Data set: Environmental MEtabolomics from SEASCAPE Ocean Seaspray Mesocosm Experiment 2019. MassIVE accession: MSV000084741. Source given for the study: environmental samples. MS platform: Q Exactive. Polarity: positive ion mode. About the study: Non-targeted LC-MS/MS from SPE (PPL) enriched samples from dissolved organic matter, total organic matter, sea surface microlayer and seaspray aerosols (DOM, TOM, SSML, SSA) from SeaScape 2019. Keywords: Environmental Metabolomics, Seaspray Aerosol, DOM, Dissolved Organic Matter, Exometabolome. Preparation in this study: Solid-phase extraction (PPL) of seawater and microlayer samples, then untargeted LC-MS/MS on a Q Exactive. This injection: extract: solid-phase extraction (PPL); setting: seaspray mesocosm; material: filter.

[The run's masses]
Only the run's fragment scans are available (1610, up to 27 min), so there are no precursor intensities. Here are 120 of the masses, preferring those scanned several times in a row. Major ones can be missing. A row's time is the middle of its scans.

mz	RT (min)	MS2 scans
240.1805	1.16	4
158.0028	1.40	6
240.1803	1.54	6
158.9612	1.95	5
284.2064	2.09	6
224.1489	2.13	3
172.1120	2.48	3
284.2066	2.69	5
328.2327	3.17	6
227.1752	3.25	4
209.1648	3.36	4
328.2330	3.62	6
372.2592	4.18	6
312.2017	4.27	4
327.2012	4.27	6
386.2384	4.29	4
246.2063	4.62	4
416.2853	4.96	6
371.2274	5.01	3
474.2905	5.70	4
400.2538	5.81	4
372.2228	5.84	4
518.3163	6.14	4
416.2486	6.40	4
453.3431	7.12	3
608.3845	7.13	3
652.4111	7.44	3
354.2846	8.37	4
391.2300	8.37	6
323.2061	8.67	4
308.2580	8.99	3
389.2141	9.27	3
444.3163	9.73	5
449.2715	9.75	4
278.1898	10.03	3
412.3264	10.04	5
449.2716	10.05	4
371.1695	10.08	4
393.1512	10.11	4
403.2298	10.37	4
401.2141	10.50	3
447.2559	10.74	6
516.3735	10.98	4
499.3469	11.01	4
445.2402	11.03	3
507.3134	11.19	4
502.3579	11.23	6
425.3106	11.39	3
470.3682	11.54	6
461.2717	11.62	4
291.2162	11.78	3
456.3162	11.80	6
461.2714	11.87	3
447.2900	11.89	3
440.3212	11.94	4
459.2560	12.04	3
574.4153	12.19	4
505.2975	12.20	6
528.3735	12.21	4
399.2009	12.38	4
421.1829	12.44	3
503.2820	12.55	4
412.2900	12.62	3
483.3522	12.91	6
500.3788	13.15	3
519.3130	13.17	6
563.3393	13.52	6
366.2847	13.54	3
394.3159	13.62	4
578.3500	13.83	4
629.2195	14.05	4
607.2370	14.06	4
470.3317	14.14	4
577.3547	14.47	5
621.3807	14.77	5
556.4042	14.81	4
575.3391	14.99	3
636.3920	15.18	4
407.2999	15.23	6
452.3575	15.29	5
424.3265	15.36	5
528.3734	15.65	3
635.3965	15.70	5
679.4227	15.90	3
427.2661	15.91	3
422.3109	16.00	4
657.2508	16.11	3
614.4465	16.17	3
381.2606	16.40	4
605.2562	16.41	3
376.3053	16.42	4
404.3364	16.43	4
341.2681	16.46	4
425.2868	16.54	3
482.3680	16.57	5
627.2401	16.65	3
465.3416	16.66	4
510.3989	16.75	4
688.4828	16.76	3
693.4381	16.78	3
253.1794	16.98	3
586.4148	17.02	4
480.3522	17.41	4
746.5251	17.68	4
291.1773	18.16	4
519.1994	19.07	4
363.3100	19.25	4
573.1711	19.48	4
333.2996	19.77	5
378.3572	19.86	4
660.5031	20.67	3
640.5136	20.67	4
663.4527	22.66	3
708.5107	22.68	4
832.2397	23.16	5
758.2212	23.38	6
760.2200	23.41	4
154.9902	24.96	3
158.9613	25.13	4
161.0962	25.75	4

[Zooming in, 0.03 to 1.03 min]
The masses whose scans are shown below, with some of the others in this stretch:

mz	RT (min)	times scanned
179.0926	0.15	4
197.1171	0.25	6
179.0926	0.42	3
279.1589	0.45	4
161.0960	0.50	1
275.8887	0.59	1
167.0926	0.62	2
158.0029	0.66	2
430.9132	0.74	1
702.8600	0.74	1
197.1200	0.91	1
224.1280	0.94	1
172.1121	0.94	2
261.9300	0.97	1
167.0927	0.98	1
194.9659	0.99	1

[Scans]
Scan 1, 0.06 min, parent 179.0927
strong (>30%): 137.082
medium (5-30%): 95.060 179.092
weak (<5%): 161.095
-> Ion formula C8H11N4O+; adduct and structure open.
Annotated peaks:
- 95.060 = C5H7N2+
- 137.082 = C6H9N4+
- 179.092 = C8H11N4O+ precursor

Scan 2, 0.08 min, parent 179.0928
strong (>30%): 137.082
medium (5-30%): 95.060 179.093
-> Ion C8H11N4O+, likely [M+H]+ of C8H10N4O; structure open.
Annotated peaks:
- 95.060 = C5H7N2+
- 137.082 = C6H9N4+
- 179.093 = C8H11N4O+ precursor

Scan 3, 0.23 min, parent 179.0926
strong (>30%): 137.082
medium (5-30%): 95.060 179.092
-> Ion formula C8H11N4O+; adduct and structure open.
Annotated peaks:
- 95.060 = C5H7N2+
- 137.082 = C6H9N4+
- 179.092 = C8H11N4O+ precursor

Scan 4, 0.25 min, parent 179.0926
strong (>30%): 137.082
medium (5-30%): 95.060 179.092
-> Ion formula C8H11N4O+; adduct and structure open.
Annotated peaks:
- 95.060 = C5H7N2+
- 137.082 = C6H9N4+
- 179.092 = C8H11N4O+ precursor

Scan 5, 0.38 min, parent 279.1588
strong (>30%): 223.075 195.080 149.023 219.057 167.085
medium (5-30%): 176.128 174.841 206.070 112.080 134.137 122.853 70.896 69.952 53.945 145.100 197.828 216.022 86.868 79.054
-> Ion formula C16H23O4+; adduct and structure open. A better scan would help confirm this.

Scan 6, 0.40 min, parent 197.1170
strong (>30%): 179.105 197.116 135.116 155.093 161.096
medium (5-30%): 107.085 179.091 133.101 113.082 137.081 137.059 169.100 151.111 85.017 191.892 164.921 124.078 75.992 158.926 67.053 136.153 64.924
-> Likely Loliolide, CC1(C)CC(O)CC2(C)OC(=O)C=C12 (C11H16O3, [M+H]+). A better scan would help confirm this.
Annotated peaks:
- 107.085 = C8H11+
- 133.101 = C10H13+
- 135.116 = C10H15+
- 137.059 = C8H9O2+
- 151.111 = C10H15O+
- 161.096 = C11H13O+
- 179.105 = C11H15O2+
- 197.116 = C11H17O3+ precursor
Ranked candidates for C11H16O3 [M+H]+:
- Loliolide, CC1(C)CC(O)CC2(C)OC(=O)C=C12 (83%)
- other (17%)

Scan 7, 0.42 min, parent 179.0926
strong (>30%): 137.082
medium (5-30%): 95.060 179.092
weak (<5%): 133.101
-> Ion formula C8H11N4O+; adduct and structure open.
Annotated peaks:
- 95.060 = C5H7N2+
- 137.082 = C6H9N4+
- 179.092 = C8H11N4O+ precursor

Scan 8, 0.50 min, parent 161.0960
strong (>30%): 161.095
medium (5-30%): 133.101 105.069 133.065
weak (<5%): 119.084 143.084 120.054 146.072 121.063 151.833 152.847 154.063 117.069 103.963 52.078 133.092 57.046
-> Ion formula C11H13O+; adduct and structure open. A better scan would help confirm this.
Annotated peaks:
- 105.069 = C8H9+
- 117.069 = C9H9+
- 119.084 = C9H11+
- 133.065 = C9H9O+
- 133.101 = C10H13+
- 146.072 = C10H10O+•
- 161.095 = C11H13O+ precursor
Ranked candidates:
- 2,8-dimethyl-3,4-dihydro-2H-chromen-4-ol, Cc1cccc2c1OC(C)CC2O as [M+H-H2O]+ (4%)
- 2,6-dimethyl-2H-chromene, Cc1ccc2c(c1)C=CC(C)O2 as [M+H]+ (3%)
- 2,7-dimethyl-2H-chromene, Cc1ccc2c(c1)OC(C)C=C2 as [M+H]+ (3%)
- Cc1ccc2c(c1)C(O)C(C)CO2 as [M+H-H2O]+ (in silico) (3%)
- other (87%)

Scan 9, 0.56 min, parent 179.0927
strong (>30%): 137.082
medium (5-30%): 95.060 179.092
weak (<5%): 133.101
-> Ion formula C8H11N4O+; adduct and structure open.
Annotated peaks:
- 95.060 = C5H7N2+
- 137.082 = C6H9N4+
- 179.092 = C8H11N4O+ precursor

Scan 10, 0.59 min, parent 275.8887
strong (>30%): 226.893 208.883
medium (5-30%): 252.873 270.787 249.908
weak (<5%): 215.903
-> Likely inorganic or metal-containing ion.

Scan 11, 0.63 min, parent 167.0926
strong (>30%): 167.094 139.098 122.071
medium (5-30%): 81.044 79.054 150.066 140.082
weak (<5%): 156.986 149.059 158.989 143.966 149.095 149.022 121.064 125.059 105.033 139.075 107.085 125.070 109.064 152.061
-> Ion C7H11N4O+, likely [M+H]+ of C7H10N4O; structure open.
Annotated peaks:
- 81.044 = C4H5N2+
- 122.071 = C6H8N3+
- 125.070 = C6H9N2O+
- 139.098 = C6H11N4+
- 140.082 = C6H10N3O+
- 150.066 = C7H8N3O+
- 167.094 = C7H11N4O+ precursor
Ranked candidates for C7H10N4O [M+H]+:
- 4-amino-5-formamidomethyl-2-methylpyrimidine, Cc1ncc(CNC=O)c(N)n1 (48%)
- other (52%)

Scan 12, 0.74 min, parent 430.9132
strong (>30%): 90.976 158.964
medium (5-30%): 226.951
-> Likely salt cluster ion.

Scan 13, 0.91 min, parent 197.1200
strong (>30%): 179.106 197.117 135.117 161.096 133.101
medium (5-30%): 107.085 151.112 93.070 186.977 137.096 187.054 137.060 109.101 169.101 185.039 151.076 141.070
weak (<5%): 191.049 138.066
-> Low-mass fragments fit 169.101 C13H13+. No confident formula. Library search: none.

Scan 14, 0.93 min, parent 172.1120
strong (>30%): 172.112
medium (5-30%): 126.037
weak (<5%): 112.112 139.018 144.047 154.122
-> Ion formula probably C12H14N+. A better scan would help confirm this.

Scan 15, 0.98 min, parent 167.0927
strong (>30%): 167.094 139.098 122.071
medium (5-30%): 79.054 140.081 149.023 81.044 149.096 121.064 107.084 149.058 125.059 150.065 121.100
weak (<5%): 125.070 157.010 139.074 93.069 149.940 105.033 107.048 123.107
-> Neutral losses: HCN to 140.081, CO to 139.098, CH3NO to 122.071. Tentative formulas, best first: C7H11N4O+ 0.89. If C7H11N4O+: fragments: 150.065 C7H8N3O+, 140.081 C6H10N3O+, 139.098 C6H11N4+, 125.070 C6H9N2O+, 122.071 C6H8N3+, 81.044 C4H5N2+. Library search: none.

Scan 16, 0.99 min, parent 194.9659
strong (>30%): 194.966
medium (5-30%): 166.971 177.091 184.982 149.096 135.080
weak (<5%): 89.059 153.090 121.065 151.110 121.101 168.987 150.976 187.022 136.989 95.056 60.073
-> Neutral losses: CO to 166.971, CO2 to 150.976. No confident formula. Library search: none.

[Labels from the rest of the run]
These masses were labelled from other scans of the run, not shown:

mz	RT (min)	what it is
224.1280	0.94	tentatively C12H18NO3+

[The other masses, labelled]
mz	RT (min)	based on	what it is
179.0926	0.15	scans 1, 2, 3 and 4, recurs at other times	probably C8H10N4O [M+H]+ (perhaps background, or a peak's tail)
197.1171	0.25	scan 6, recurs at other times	likely Loliolide, C11H16O3 [M+H]+ (perhaps background, or a peak's tail)
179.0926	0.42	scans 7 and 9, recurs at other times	C8H11N4O+ (perhaps background, or a peak's tail)
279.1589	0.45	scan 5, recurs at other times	probably C16H23O4+ (perhaps background, or a peak's tail)
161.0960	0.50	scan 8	probably C11H13O+
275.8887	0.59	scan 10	probably an inorganic or metal-containing ion
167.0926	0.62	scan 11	probably C7H10N4O [M+H]+
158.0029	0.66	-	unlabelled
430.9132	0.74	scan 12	probably a salt cluster ion
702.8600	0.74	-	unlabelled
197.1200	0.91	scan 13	unlabelled
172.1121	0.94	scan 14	tentatively C12H14N+
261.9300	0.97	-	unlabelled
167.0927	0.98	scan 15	unlabelled
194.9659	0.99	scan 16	unlabelled